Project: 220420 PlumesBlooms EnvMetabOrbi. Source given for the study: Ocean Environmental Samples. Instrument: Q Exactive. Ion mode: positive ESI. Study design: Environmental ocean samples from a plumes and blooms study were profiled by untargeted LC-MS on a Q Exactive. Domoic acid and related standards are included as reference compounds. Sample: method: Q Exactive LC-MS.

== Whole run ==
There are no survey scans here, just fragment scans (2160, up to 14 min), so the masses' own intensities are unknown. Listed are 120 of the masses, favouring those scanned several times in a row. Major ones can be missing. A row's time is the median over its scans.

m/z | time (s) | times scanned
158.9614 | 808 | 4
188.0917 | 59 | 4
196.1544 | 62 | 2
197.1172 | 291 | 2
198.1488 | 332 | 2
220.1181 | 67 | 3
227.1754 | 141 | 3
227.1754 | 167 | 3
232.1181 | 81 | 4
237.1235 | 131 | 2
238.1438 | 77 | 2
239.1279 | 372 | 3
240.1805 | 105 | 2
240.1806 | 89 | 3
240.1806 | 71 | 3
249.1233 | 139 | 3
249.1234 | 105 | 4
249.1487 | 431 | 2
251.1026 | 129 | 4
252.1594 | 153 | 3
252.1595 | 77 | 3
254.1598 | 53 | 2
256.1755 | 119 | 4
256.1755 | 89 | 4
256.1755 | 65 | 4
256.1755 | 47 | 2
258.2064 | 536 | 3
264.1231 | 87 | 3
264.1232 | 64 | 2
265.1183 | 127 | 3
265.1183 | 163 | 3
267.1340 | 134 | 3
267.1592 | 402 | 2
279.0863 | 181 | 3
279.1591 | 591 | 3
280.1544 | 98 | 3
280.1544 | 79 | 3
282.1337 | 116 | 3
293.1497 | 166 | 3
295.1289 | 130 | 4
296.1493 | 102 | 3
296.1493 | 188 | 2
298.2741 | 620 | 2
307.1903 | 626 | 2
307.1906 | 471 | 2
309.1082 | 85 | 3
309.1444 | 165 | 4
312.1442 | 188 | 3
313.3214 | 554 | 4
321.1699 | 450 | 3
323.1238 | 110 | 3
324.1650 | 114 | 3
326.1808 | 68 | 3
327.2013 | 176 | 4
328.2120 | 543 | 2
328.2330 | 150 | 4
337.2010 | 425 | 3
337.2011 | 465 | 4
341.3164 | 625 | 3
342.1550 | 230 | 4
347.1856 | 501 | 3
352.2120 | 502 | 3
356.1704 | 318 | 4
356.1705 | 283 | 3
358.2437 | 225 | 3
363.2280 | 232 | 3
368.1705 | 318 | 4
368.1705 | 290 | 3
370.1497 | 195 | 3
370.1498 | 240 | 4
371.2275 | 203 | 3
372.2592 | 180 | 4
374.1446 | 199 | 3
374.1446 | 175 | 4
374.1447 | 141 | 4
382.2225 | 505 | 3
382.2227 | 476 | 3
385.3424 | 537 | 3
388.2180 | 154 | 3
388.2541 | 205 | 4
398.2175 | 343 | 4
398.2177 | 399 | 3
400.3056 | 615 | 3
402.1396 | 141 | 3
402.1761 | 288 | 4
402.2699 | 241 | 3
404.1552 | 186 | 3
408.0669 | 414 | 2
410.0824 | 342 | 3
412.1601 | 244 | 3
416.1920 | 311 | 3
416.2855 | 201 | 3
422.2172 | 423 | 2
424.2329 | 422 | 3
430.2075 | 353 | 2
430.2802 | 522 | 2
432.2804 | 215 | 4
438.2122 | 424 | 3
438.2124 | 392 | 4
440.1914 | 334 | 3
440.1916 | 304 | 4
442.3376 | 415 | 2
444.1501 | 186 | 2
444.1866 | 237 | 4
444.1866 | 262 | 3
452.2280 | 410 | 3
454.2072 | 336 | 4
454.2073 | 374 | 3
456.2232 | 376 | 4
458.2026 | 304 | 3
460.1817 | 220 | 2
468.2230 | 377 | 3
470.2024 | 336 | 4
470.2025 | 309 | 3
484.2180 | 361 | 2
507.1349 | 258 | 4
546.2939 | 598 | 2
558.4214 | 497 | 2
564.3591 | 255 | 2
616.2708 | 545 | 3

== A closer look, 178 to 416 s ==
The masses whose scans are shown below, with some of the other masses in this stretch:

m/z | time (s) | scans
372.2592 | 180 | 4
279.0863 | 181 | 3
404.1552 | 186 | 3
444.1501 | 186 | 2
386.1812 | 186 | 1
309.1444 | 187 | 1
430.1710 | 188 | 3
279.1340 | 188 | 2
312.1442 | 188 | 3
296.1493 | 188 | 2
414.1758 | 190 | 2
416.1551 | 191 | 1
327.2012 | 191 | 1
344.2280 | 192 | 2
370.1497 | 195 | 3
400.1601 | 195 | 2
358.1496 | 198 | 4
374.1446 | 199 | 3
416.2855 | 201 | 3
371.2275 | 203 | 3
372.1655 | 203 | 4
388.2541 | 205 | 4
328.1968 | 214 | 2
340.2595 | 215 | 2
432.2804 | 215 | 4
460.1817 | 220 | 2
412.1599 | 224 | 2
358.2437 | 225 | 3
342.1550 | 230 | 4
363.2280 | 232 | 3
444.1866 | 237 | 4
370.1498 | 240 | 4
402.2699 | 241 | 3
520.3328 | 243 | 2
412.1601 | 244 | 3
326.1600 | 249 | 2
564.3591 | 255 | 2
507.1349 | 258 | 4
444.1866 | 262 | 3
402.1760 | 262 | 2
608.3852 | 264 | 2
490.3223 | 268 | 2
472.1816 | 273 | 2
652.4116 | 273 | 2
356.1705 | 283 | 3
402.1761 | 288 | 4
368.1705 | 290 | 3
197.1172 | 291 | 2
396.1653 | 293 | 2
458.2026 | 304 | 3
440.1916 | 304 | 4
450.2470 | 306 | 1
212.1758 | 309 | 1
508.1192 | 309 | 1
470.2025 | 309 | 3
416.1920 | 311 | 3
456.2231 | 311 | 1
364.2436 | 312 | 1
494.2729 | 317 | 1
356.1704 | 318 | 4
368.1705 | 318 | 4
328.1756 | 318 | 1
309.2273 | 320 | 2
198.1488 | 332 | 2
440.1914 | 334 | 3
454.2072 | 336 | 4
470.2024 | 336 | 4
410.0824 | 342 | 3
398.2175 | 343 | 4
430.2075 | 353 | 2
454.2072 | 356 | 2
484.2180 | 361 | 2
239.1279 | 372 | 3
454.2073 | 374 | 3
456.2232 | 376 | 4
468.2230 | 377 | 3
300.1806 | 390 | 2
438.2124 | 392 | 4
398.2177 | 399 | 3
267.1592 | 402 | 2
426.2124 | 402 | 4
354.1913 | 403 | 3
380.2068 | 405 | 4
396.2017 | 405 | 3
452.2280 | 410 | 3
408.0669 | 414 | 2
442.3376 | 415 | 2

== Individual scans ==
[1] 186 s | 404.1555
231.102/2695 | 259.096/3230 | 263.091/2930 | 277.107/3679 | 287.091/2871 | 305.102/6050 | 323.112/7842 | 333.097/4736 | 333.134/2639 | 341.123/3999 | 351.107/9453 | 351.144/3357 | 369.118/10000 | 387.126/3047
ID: Ion C17H26NO10+, likely [M+NH4]+ of C17H22O10; structure open. (p = 0.97).
Assigned peaks:
- m/z 231.102 C14H15O3+
- m/z 259.096 C15H15O4+
- m/z 263.091 C14H15O5+
- m/z 277.107 C15H17O5+
- m/z 287.091 C16H15O5+
- m/z 305.102 C16H17O6+
- m/z 323.112 C16H19O7+
- m/z 333.097 C17H17O7+
- m/z 341.123 C16H21O8+ (loss of CH5NO2)
- m/z 351.107 C17H19O8+ (loss of 2 H2O + NH3)
- m/z 369.118 C17H21O9+ (loss of H2O + NH3)

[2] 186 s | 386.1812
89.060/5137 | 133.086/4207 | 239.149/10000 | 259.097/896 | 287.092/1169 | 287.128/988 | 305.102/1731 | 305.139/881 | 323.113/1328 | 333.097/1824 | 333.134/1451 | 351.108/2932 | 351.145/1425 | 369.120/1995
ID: Ion C18H28NO8+, likely [M+NH4]+ of C18H24O8; structure open. (p = 0.99).
Assigned peaks:
- m/z 89.060 C4H9O2+
- m/z 133.086 C6H13O3+
- m/z 239.149 C10H23O6+ (loss of C8H5NO2)
- m/z 259.097 C15H15O4+
- m/z 287.092 C16H15O5+
- m/z 287.128 C17H19O4+
- m/z 305.102 C16H17O6+
- m/z 305.139 C17H21O5+
- m/z 323.113 C16H19O7+
- m/z 333.134 C18H21O6+ (loss of 2 H2O + NH3)
- m/z 351.145 C18H23O7+ (loss of H2O + NH3)

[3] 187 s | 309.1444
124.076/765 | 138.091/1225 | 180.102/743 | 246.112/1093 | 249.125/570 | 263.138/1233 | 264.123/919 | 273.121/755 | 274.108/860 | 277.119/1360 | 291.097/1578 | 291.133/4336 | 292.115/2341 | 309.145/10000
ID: Ion formula C15H21N2O5+; adduct and structure open. (p = 1.00).
Assigned peaks:
- m/z 124.076 C7H10NO+ (loss of C8H11NO4)
- m/z 138.091 C8H12NO+ (loss of C7H9NO4)
- m/z 180.102 C10H14NO2+ (loss of C5H7NO3)
- m/z 246.112 C14H16NO3+ (loss of CH5NO2)
- m/z 263.138 C14H19N2O3+ (loss of CH2O2)
- m/z 264.123 C14H18NO4+ (loss of CH3NO)
- m/z 274.108 C15H16NO4+ (loss of H2O + NH3)
- m/z 277.119 C14H17N2O4+ (loss of CH4O)
- m/z 291.133 C15H19N2O4+ (loss of H2O)
- m/z 309.145 C15H21N2O5+ (precursor)

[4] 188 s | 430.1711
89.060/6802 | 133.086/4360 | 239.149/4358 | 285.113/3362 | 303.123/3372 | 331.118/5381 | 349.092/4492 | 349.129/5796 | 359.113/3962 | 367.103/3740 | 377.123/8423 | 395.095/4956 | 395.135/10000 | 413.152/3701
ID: Ion C19H28NO10+, likely [M+NH4]+ of C19H24O10; structure open. (p = 0.94).
Assigned peaks:
- m/z 89.060 C4H9O2+
- m/z 133.086 C6H13O3+
- m/z 239.149 C10H23O6+ (loss of C9H5NO4)
- m/z 285.113 C17H17O4+
- m/z 303.123 C17H19O5+
- m/z 331.118 C18H19O6+
- m/z 349.092 C17H17O8+
- m/z 349.129 C18H21O7+
- m/z 359.113 C19H19O7+
- m/z 367.103 C17H19O9+
- m/z 377.123 C19H21O8+ (loss of 2 H2O + NH3)
- m/z 395.135 C19H23O9+ (loss of H2O + NH3)

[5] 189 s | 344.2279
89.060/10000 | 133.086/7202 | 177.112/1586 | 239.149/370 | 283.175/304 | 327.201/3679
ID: Best structure, with high confidence: heptaethylene glycol, OCCOCCOCCOCCOCCOCCOCCO (C14H30O8, [M+NH4]+). (p = 0.96). Class: Organooxygen compounds.
Assigned peaks:
- m/z 89.060 C4H9O2+
- m/z 133.086 C6H13O3+
- m/z 177.112 C8H17O4+
- m/z 327.201 C14H31O8+ (loss of NH3)
Ranked candidates for C14H30O8 [M+NH4]+:
- heptaethylene glycol, OCCOCCOCCOCCOCCOCCOCCO (0.96)
- something else (0.04)

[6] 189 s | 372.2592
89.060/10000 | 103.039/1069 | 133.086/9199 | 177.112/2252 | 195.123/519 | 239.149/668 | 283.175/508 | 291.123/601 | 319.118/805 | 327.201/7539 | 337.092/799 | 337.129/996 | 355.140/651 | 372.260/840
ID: Ion C16H38NO8+, likely [M+NH4]+ of C16H34O8; structure open. (p = 0.95). Class: Organooxygen compounds.
Assigned peaks:
- m/z 89.060 C4H9O2+
- m/z 103.039 C4H7O3+
- m/z 133.086 C6H13O3+
- m/z 177.112 C8H17O4+
- m/z 195.123 C8H19O5+ (loss of C8H19NO3)
- m/z 239.149 C10H23O6+ (loss of C6H15NO2)
- m/z 283.175 C12H27O7+ (loss of C4H11NO)
- m/z 327.201 C14H31O8+ (loss of C2H7N)
- m/z 372.260 C16H38NO8+ (precursor)
Ranked candidates for C16H34O8 [M+NH4]+:
- CCOCCOCCOCCOCCOCCOCCOCCO (0.20)
- something else (0.80)

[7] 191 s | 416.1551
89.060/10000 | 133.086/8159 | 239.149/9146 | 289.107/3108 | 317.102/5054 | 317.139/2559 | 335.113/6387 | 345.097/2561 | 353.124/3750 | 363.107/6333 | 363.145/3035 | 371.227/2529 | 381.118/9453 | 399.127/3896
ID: Ion C18H26NO10+, likely [M+NH4]+ of C18H22O10; structure open. (p = 0.99).
Assigned peaks:
- m/z 89.060 C4H9O2+
- m/z 133.086 C6H13O3+
- m/z 289.107 C16H17O5+
- m/z 317.102 C17H17O6+
- m/z 335.113 C17H19O7+
- m/z 345.097 C18H17O7+
- m/z 353.124 C17H21O8+ (loss of CH5NO2)
- m/z 363.107 C18H19O8+ (loss of 2 H2O + NH3)
- m/z 381.118 C18H21O9+ (loss of H2O + NH3)

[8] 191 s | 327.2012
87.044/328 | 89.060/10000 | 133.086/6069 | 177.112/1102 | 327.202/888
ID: Ion formula C14H31O8+; adduct and structure open. (p = 1.00). Class: Organooxygen compounds.
Assigned peaks:
- m/z 89.060 C4H9O2+
- m/z 133.086 C6H13O3+ (loss of C8H18O5)
- m/z 177.112 C8H17O4+ (loss of C6H14O4)
- m/z 327.202 C14H31O8+ (precursor)

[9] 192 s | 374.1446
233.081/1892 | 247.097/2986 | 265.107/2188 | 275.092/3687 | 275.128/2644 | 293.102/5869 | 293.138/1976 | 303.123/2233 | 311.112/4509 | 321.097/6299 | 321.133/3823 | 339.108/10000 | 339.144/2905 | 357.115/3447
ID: Ion C16H24NO9+, likely [M+NH4]+ of C16H20O9; structure open. (p = 0.99).
Assigned peaks:
- m/z 233.081 C13H13O4+
- m/z 247.097 C14H15O4+
- m/z 265.107 C14H17O5+ (loss of C2H7NO4)
- m/z 275.092 C15H15O5+
- m/z 293.102 C15H17O6+
- m/z 311.112 C15H19O7+ (loss of CH5NO2)
- m/z 321.097 C16H17O7+ (loss of 2 H2O + NH3)
- m/z 339.108 C16H19O8+ (loss of H2O + NH3)

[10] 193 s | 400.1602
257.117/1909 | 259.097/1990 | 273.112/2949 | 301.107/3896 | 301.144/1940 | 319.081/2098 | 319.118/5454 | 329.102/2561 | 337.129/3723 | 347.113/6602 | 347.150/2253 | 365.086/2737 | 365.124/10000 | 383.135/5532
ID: Ion C18H26NO9+, likely [M+NH4]+ of C18H22O9; structure open. (p = 0.98).
Assigned peaks:
- m/z 257.117 C16H17O3+
- m/z 259.097 C15H15O4+
- m/z 273.112 C16H17O4+
- m/z 301.107 C17H17O5+
- m/z 319.081 C16H15O7+
- m/z 319.118 C17H19O6+
- m/z 329.102 C18H17O6+
- m/z 337.129 C17H21O7+ (loss of CH5NO2)
- m/z 347.113 C18H19O7+ (loss of 2 H2O + NH3)
- m/z 365.124 C18H21O8+ (loss of H2O + NH3)

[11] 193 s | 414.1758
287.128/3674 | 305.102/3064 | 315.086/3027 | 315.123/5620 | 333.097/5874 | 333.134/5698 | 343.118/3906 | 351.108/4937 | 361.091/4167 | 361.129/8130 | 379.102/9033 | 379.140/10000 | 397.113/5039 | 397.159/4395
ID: Ion C19H28NO9+, likely [M+NH4]+ of C19H24O9; structure open. (p = 0.98).
Assigned peaks:
- m/z 287.128 C17H19O4+
- m/z 305.102 C16H17O6+
- m/z 315.086 C17H15O6+
- m/z 315.123 C18H19O5+
- m/z 333.097 C17H17O7+
- m/z 333.134 C18H21O6+
- m/z 343.118 C19H19O6+
- m/z 351.108 C17H19O8+
- m/z 361.129 C19H21O7+ (loss of 2 H2O + NH3)
- m/z 379.140 C19H23O8+ (loss of H2O + NH3)

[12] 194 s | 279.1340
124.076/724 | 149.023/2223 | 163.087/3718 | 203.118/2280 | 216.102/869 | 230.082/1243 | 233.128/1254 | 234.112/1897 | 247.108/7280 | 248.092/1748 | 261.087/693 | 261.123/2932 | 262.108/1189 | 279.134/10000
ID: Ion formula C14H19N2O4+; adduct and structure open. (p = 0.91).
Assigned peaks:
- m/z 124.076 C7H10NO+ (loss of C7H9NO3)
- m/z 149.023 C8H5O3+ (loss of C6H14N2O)
- m/z 163.087 C9H11N2O+ (loss of C5H8O3)
- m/z 203.118 C12H15N2O+ (loss of C2H4O3)
- m/z 216.102 C13H14NO2+ (loss of CH5NO2)
- m/z 230.082 C13H12NO3+
- m/z 233.128 C13H17N2O2+ (loss of CH2O2)
- m/z 234.112 C13H16NO3+ (loss of CH3NO)
- m/z 247.108 C13H15N2O3+ (loss of CH4O)
- m/z 248.092 C13H14NO4+ (loss of CH5N)
- m/z 261.123 C14H17N2O3+ (loss of H2O)
- m/z 262.108 C14H16NO4+ (loss of NH3)
- m/z 279.134 C14H19N2O4+ (precursor)

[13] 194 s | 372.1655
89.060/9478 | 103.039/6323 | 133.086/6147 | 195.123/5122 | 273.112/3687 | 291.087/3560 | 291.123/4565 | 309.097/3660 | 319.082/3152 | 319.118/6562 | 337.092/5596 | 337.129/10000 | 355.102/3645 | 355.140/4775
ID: Ion C17H26NO8+, likely [M+NH4]+ of C17H22O8; structure open. (p = 0.97).
Assigned peaks:
- m/z 89.060 C4H9O2+
- m/z 103.039 C4H7O3+
- m/z 133.086 C6H13O3+
- m/z 195.123 C8H19O5+ (loss of C9H7NO3)
- m/z 273.112 C16H17O4+
- m/z 291.087 C15H15O6+
- m/z 291.123 C16H19O5+
- m/z 309.097 C15H17O7+
- m/z 319.118 C17H19O6+ (loss of 2 H2O + NH3)
- m/z 337.129 C17H21O7+ (loss of H2O + NH3)
- m/z 355.140 C17H23O8+ (loss of NH3)

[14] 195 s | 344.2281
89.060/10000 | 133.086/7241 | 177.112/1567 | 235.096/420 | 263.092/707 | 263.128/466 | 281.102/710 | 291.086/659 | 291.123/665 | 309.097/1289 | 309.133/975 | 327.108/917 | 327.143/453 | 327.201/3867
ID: heptaethylene glycol, OCCOCCOCCOCCOCCOCCOCCO or a close isomer (C14H30O8, [M+NH4]+). (p = 0.90).
Assigned peaks:
- m/z 89.060 C4H9O2+
- m/z 133.086 C6H13O3+
- m/z 177.112 C8H17O4+
- m/z 327.201 C14H31O8+ (loss of NH3)
Ranked candidates for C14H30O8 [M+NH4]+:
- heptaethylene glycol, OCCOCCOCCOCCOCCOCCOCCO (0.15)
- something else (0.85)

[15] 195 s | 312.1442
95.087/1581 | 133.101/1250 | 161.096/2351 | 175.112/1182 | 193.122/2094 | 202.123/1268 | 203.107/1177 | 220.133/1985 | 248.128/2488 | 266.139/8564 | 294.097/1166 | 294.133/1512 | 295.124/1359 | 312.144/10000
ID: [M+H]+ of 3-Pyrrolidineacetic acid, 2-carboxy-4-[(1Z,3E,5R)-5-carboxy-1-methyl-1,3-hexadien-1-yl]-, (2S,3S,4S)- (C15H21NO6); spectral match. CC(=CC=CC(C)C(=O)O)C1CNC(C(=O)O)C1CC(=O)O. Class: Carboxylic acids and derivatives.
Assigned peaks:
- m/z 133.101 C10H13+ (loss of C5H9NO6)
- m/z 161.096 C11H13O+ (loss of C4H9NO5)
- m/z 175.112 C12H15O+ (loss of C3H7NO5)
- m/z 193.122 C12H17O2+ (loss of C3H5NO4)
- m/z 202.123 C13H16NO+ (loss of C2H6O5)
- m/z 203.107 C13H15O2+ (loss of C2H7NO4)
- m/z 220.133 C13H18NO2+ (loss of C2H4O4)
- m/z 248.128 C14H18NO3+ (loss of CH2O2 + H2O)
- m/z 266.139 C14H20NO4+ (loss of CH2O2)
- m/z 294.133 C15H20NO5+ (loss of H2O)
- m/z 312.144 C15H22NO6+ (precursor)

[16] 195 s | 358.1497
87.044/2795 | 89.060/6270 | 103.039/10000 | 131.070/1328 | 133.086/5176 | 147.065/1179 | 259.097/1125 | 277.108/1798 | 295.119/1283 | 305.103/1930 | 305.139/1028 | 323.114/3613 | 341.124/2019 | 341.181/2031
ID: Ion C16H24NO8+, likely [M+NH4]+ of C16H20O8; structure open. (p = 0.99).
Assigned peaks:
- m/z 87.044 C4H7O2+
- m/z 89.060 C4H9O2+
- m/z 103.039 C4H7O3+
- m/z 131.070 C6H11O3+
- m/z 133.086 C6H13O3+
- m/z 147.065 C6H11O4+
- m/z 259.097 C15H15O4+
- m/z 277.108 C15H17O5+
- m/z 305.103 C16H17O6+ (loss of 2 H2O + NH3)
- m/z 323.114 C16H19O7+ (loss of H2O + NH3)
- m/z 341.124 C16H21O8+ (loss of NH3)

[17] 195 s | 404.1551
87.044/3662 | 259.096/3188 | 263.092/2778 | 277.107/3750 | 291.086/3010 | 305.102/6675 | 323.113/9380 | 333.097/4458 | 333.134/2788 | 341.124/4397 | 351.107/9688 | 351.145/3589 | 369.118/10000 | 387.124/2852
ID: Ion C17H26NO10+, likely [M+NH4]+ of C17H22O10; structure open. (p = 0.96).
Assigned peaks:
- m/z 87.044 C4H7O2+
- m/z 259.096 C15H15O4+
- m/z 263.092 C14H15O5+
- m/z 277.107 C15H17O5+
- m/z 291.086 C15H15O6+
- m/z 305.102 C16H17O6+
- m/z 323.113 C16H19O7+
- m/z 333.097 C17H17O7+
- m/z 341.124 C16H21O8+ (loss of CH5NO2)
- m/z 351.107 C17H19O8+ (loss of 2 H2O + NH3)
- m/z 369.118 C17H21O9+ (loss of H2O + NH3)

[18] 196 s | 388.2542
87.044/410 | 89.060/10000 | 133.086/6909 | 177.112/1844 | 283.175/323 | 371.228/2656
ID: Best structure, with high confidence: Octaethylene glycol, OCCOCCOCCOCCOCCOCCOCCOCCO (C16H34O9, [M+NH4]+). (p = 0.91). Class: Organooxygen compounds.
Assigned peaks:
- m/z 87.044 C4H7O2+
- m/z 89.060 C4H9O2+
- m/z 133.086 C6H13O3+
- m/z 177.112 C8H17O4+
- m/z 371.228 C16H35O9+ (loss of NH3)
Ranked candidates for C16H34O9 [M+NH4]+:
- Octaethylene glycol, OCCOCCOCCOCCOCCOCCOCCOCCO (0.91)
- something else (0.09)

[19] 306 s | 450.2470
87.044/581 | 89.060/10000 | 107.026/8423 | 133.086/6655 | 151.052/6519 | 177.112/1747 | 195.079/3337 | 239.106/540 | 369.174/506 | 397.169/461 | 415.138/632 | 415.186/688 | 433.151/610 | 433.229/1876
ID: [M+NH4]+ of C18H37ClO9, probably OCCOCCOCCOCCOCCOCCOCCOCCOCCCl. (p = 0.76). Class: Organooxygen compounds.
Assigned peaks:
- m/z 87.044 C4H7O2+
- m/z 89.060 C4H9O2+
- m/z 107.026 C4H8ClO+
- m/z 133.086 C6H13O3+
- m/z 151.052 C6H12ClO2+
- m/z 177.112 C8H17O4+
- m/z 195.079 C8H16ClO3+
Ranked candidates for C18H37ClO9 [M+NH4]+:
- OCCOCCOCCOCCOCCOCCOCCOCCOCCCl (0.76)
- something else (0.24)

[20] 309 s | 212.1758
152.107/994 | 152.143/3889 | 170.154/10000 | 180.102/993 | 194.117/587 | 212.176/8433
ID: Ion C11H22N3O+, likely [M+H]+ of C11H21N3O; structure open. (p = 0.79).
Assigned peaks:
- m/z 152.107 C9H14NO+ (loss of C2H8N2)
- m/z 152.143 C10H18N+ (loss of CH4N2O)
- m/z 170.154 C10H20NO+ (loss of CH2N2)
- m/z 212.176 C11H22N3O+ (precursor)

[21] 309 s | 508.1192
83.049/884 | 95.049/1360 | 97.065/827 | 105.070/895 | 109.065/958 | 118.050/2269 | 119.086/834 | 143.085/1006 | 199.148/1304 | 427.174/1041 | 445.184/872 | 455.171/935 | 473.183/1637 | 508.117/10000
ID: Low-mass fragments fit 119.086 C9H11+, 118.050 C4H8NO3+, 109.065 C7H9O+, 105.070 C8H9+, 97.065 C6H9O+, 95.049 C6H7O+, 83.049 C5H7O+.

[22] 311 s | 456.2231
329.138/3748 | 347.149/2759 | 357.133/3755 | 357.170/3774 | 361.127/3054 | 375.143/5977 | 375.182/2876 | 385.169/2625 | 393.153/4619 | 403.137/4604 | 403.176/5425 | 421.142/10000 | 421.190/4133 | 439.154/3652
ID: Ion C22H34NO9+, likely [M+NH4]+ of C22H30O9; structure open.

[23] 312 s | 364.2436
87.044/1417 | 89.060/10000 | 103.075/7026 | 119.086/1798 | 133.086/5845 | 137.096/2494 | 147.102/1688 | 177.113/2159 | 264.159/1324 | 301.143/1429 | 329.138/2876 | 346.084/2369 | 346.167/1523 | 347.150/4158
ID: Low-mass fragments fit 147.102 C7H15O3+, 137.096 C9H13O+, 133.086 C6H13O3+, 119.086 C9H11+, 103.075 C5H11O2+, 89.060 C4H9O2+, 87.044 C4H7O2+.

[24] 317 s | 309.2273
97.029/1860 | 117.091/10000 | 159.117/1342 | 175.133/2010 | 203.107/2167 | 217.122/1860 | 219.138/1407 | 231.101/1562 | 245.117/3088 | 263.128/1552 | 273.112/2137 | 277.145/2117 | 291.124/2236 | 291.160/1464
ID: Ion C15H33O6+, likely [M+H]+ of C15H32O6; structure open. Much of the strong signal is not assigned to this ion.

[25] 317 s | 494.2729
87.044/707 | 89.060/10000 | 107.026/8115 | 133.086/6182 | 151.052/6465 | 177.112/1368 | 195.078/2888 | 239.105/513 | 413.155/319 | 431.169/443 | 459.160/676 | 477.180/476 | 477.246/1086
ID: Tentatively OCCOCCOCCOCCOCCOCCOCCOCCOCCOCCCl (C20H41ClO10, [M+NH4]+). (p = 0.66). Class: Organooxygen compounds.
Assigned peaks:
- m/z 87.044 C4H7O2+
- m/z 89.060 C4H9O2+
- m/z 107.026 C4H8ClO+
- m/z 133.086 C6H13O3+
- m/z 151.052 C6H12ClO2+
- m/z 177.112 C8H17O4+
- m/z 195.078 C8H16ClO3+
- m/z 239.105 C10H20ClO4+
- m/z 477.246 C20H42ClO10+ (loss of NH3)
Ranked candidates for C20H41ClO10 [M+NH4]+:
- OCCOCCOCCOCCOCCOCCOCCOCCOCCOCCCl (0.66)
- something else (0.34)

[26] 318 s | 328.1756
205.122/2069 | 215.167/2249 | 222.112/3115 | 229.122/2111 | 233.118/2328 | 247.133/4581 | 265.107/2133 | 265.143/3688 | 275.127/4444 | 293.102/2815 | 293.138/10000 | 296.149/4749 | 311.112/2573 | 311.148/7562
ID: Ion formula C16H26NO6+; adduct and structure open. (p = 1.00).
Assigned peaks:
- m/z 205.122 C13H17O2+ (loss of C3H9NO4)
- m/z 215.167 C15H21N+•
- m/z 222.112 C12H16NO3+ (loss of C4H10O3)
- m/z 229.122 C15H17O2+
- m/z 233.118 C14H17O3+
- m/z 247.133 C15H19O3+
- m/z 265.107 C14H17O5+
- m/z 265.143 C15H21O4+ (loss of CH5NO2)
- m/z 275.127 C16H19O4+ (loss of 2 H2O + NH3)
- m/z 296.149 C15H22NO5+ (loss of CH4O)
- m/z 311.148 C16H23O6+ (loss of NH3)

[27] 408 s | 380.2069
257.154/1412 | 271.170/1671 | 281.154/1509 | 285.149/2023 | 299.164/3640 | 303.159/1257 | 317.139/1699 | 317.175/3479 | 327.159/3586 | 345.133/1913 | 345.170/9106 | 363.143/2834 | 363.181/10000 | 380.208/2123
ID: Ion C20H30NO6+, likely [M+NH4]+ of C20H26O6; structure open. (p = 0.97).
Assigned peaks:
- m/z 257.154 C17H21O2+ (loss of C3H9NO4)
- m/z 271.170 C18H23O2+ (loss of C2H7NO4)
- m/z 281.154 C19H21O2+
- m/z 285.149 C18H21O3+
- m/z 299.164 C19H23O3+
- m/z 303.159 C18H23O4+ (loss of C2H7NO2)
- m/z 317.139 C18H21O5+
- m/z 317.175 C19H25O4+ (loss of CH5NO2)
- m/z 327.159 C20H23O4+ (loss of 2 H2O + NH3)
- m/z 345.170 C20H25O5+ (loss of H2O + NH3)
- m/z 363.181 C20H27O6+ (loss of NH3)
- m/z 380.208 C20H30NO6+ (precursor)

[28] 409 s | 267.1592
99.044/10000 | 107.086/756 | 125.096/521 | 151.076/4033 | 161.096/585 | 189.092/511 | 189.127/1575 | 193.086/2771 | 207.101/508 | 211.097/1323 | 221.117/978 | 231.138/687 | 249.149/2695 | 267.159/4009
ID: Ion formula C15H23O4+; adduct and structure open. (p = 1.00).
Assigned peaks:
- m/z 99.044 C5H7O2+ (loss of C10H16O2)
- m/z 107.086 C8H11+ (loss of C7H12O4)
- m/z 125.096 C8H13O+ (loss of C7H10O3)
- m/z 151.076 C9H11O2+ (loss of C6H12O2)
- m/z 161.096 C11H13O+ (loss of C4H10O3)
- m/z 189.092 C12H13O2+
- m/z 189.127 C13H17O+ (loss of C2H6O3)
- m/z 193.086 C11H13O3+ (loss of C4H10O)
- m/z 207.101 C12H15O3+ (loss of C3H8O)
- m/z 211.097 C11H15O4+ (loss of C4H8)
- m/z 221.117 C13H17O3+ (loss of C2H6O)
- m/z 231.138 C15H19O2+ (loss of 2 H2O)
- m/z 249.149 C15H21O3+ (loss of H2O)
- m/z 267.159 C15H23O4+ (precursor)

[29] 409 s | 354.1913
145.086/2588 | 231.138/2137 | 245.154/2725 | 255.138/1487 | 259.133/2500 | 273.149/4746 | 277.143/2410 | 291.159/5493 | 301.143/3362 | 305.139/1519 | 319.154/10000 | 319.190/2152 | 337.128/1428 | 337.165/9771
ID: Ion C18H28NO6+, likely [M+NH4]+ of C18H24O6; structure open. (p = 0.98).
Assigned peaks:
- m/z 145.086 C7H13O3+
- m/z 231.138 C15H19O2+ (loss of C3H9NO4)
- m/z 245.154 C16H21O2+ (loss of C2H7NO4)
- m/z 255.138 C17H19O2+
- m/z 259.133 C16H19O3+
- m/z 273.149 C17H21O3+
- m/z 277.143 C16H21O4+ (loss of C2H7NO2)
- m/z 291.159 C17H23O4+ (loss of CH5NO2)
- m/z 301.143 C18H21O4+ (loss of 2 H2O + NH3)
- m/z 305.139 C17H21O5+
- m/z 319.154 C18H23O5+ (loss of H2O + NH3)
- m/z 337.165 C18H25O6+ (loss of NH3)

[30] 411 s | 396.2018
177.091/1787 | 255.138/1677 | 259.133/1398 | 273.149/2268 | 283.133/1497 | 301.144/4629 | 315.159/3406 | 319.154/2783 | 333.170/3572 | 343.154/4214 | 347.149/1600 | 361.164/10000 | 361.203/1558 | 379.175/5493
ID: Ion formula C20H30NO7+; adduct and structure open. (p = 1.00).
Assigned peaks:
- m/z 177.091 C11H13O2+
- m/z 255.138 C17H19O2+
- m/z 259.133 C16H19O3+ (loss of C4H11NO4)
- m/z 273.149 C17H21O3+ (loss of C3H9NO4)
- m/z 283.133 C18H19O3+
- m/z 301.144 C18H21O4+
- m/z 315.159 C19H23O4+
- m/z 319.154 C18H23O5+ (loss of C2H7NO2)
- m/z 333.170 C19H25O5+ (loss of CH5NO2)
- m/z 343.154 C20H23O5+ (loss of 2 H2O + NH3)
- m/z 347.149 C19H23O6+
- m/z 361.164 C20H25O6+ (loss of H2O + NH3)
- m/z 379.175 C20H27O7+ (loss of NH3)

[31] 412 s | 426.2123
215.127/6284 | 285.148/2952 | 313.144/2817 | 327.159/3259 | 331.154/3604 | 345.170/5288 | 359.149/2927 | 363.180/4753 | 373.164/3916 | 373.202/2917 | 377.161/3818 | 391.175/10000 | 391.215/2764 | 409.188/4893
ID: Ion C21H32NO8+, likely [M+NH4]+ of C21H28O8; structure open. (p = 0.97).
Assigned peaks:
- m/z 215.127 C11H19O4+
- m/z 285.148 C18H21O3+
- m/z 313.144 C19H21O4+
- m/z 327.159 C20H23O4+
- m/z 331.154 C19H23O5+
- m/z 345.170 C20H25O5+
- m/z 359.149 C20H23O6+
- m/z 363.180 C20H27O6+ (loss of CH5NO2)
- m/z 373.164 C21H25O6+ (loss of 2 H2O + NH3)
- m/z 391.175 C21H27O7+ (loss of H2O + NH3)

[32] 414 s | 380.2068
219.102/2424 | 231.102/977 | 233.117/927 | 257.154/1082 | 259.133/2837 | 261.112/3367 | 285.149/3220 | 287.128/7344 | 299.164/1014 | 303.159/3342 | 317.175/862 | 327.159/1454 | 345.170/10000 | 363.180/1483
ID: Ion C20H30NO6+, likely [M+NH4]+ of C20H26O6; structure open. (p = 0.99).
Assigned peaks:
- m/z 219.102 C13H15O3+ (loss of C7H15NO3)
- m/z 231.102 C14H15O3+ (loss of C6H15NO3)
- m/z 233.117 C14H17O3+ (loss of C6H13NO3)
- m/z 257.154 C17H21O2+ (loss of C3H9NO4)
- m/z 259.133 C16H19O3+ (loss of C4H11NO3)
- m/z 261.112 C15H17O4+ (loss of C5H13NO2)
- m/z 285.149 C18H21O3+
- m/z 287.128 C17H19O4+
- m/z 299.164 C19H23O3+
- m/z 303.159 C18H23O4+ (loss of C2H7NO2)
- m/z 317.175 C19H25O4+ (loss of CH5NO2)
- m/z 327.159 C20H23O4+ (loss of 2 H2O + NH3)
- m/z 345.170 C20H25O5+ (loss of H2O + NH3)
- m/z 363.180 C20H27O6+ (loss of NH3)

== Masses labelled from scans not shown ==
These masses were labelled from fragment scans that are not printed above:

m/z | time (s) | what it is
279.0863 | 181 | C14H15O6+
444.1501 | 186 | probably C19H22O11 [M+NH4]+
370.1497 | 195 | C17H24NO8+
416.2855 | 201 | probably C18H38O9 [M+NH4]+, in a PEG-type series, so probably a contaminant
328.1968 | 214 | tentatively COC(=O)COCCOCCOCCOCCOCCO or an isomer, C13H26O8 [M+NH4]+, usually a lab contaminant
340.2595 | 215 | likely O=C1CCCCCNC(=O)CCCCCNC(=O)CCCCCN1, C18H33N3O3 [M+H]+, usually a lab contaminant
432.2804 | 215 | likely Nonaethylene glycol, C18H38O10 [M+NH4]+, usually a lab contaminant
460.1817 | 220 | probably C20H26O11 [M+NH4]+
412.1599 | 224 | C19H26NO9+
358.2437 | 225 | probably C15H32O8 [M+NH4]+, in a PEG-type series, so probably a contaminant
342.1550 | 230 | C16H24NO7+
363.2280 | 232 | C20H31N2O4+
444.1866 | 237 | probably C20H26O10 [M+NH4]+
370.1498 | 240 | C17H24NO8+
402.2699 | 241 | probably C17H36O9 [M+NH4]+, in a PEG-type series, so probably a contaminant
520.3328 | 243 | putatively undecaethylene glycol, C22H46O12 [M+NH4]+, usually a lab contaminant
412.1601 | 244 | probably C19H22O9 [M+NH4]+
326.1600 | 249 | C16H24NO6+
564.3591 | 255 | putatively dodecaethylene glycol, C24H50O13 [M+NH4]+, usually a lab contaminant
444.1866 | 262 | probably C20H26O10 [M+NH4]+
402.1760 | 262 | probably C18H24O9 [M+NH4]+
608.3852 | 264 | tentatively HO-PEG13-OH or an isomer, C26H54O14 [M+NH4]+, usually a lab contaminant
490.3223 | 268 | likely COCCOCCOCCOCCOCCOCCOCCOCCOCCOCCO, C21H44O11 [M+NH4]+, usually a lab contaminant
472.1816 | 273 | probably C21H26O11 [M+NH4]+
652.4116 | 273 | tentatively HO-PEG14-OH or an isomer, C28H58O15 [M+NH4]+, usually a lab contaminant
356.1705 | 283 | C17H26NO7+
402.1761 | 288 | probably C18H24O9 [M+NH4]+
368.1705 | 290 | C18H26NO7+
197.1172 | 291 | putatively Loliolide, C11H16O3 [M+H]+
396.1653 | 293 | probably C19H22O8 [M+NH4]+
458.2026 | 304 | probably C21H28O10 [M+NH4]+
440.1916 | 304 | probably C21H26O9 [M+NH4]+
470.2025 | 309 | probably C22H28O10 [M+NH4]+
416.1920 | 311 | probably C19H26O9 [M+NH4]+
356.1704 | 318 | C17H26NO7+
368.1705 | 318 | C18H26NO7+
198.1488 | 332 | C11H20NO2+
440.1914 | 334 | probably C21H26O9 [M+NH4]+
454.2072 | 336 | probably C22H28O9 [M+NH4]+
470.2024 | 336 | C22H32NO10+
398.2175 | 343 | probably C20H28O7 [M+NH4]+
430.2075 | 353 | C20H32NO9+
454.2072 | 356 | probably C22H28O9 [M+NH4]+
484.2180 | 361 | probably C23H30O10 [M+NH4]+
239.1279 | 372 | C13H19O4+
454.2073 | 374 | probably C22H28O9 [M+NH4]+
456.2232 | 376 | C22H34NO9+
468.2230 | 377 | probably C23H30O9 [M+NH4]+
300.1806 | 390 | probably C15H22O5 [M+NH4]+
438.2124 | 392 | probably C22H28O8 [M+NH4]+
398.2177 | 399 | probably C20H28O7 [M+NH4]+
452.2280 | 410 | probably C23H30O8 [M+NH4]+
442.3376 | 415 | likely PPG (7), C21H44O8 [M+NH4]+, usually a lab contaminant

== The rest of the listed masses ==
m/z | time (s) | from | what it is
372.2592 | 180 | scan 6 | probably C16H34O8 [M+NH4]+, in a PEG-type series, so probably a contaminant
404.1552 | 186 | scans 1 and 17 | probably C17H22O10 [M+NH4]+
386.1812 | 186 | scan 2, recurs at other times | probably C18H24O8 [M+NH4]+ (perhaps background, or a peak's tail)
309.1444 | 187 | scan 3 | C15H21N2O5+
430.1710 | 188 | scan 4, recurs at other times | probably C19H24O10 [M+NH4]+ (perhaps background, or a peak's tail)
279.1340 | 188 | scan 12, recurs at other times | C14H19N2O4+ (perhaps background, or a peak's tail)
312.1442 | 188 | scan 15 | putatively 3-Pyrrolidineacetic acid, 2-carboxy-4-[(1Z,3E,5R)-5-carboxy-1-methyl-1,3-hexadien-1-yl]-, (2S,3S,4S)-, C15H21NO6 [M+H]+
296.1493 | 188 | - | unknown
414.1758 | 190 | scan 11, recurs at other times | probably C19H24O9 [M+NH4]+ (perhaps background, or a peak's tail)
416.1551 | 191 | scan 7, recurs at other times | probably C18H22O10 [M+NH4]+ (perhaps background, or a peak's tail)
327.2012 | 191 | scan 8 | C14H31O8+
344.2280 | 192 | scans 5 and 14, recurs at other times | heptaethylene glycol, C14H30O8 [M+NH4]+, usually a lab contaminant (perhaps background, or a peak's tail)
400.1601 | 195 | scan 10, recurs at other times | probably C18H22O9 [M+NH4]+ (perhaps background, or a peak's tail)
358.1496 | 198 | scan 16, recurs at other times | probably C16H20O8 [M+NH4]+ (perhaps background, or a peak's tail)
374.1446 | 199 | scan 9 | probably C16H20O9 [M+NH4]+
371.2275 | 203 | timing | probably [M+H]+ of the molecule that gives 388.2541 (Octaethylene glycol), usually a lab contaminant
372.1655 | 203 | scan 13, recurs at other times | probably C17H22O8 [M+NH4]+ (perhaps background, or a peak's tail)
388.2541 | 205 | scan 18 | Octaethylene glycol, C16H34O9 [M+NH4]+, usually a lab contaminant
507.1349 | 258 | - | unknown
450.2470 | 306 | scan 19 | likely OCCOCCOCCOCCOCCOCCOCCOCCOCCCl, C18H37ClO9 [M+NH4]+, usually a lab contaminant
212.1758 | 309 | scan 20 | probably C11H21N3O [M+H]+
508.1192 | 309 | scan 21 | unknown
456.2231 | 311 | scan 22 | probably C22H30O9 [M+NH4]+
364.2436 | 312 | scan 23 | unknown
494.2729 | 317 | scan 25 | tentatively OCCOCCOCCOCCOCCOCCOCCOCCOCCOCCCl, C20H41ClO10 [M+NH4]+, usually a lab contaminant
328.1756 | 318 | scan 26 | C16H26NO6+
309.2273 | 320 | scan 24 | probably C15H32O6 [M+H]+ (the spectrum may be mixed)
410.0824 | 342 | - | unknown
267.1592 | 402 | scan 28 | C15H23O4+
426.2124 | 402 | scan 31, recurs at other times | probably C21H28O8 [M+NH4]+ (perhaps background, or a peak's tail)
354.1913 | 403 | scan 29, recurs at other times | probably C18H24O6 [M+NH4]+ (perhaps background, or a peak's tail)
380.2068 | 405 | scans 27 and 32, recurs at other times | probably C20H26O6 [M+NH4]+ (perhaps background, or a peak's tail)
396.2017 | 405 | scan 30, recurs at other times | C20H30NO7+ (perhaps background, or a peak's tail)
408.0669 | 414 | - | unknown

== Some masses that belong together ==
- At 205 s, 2 masses probably come from one molecule, Octaethylene glycol (C16H34O9), usually a lab contaminant: 388.2541 [M+NH4]+ and 371.2275 [M+H]+.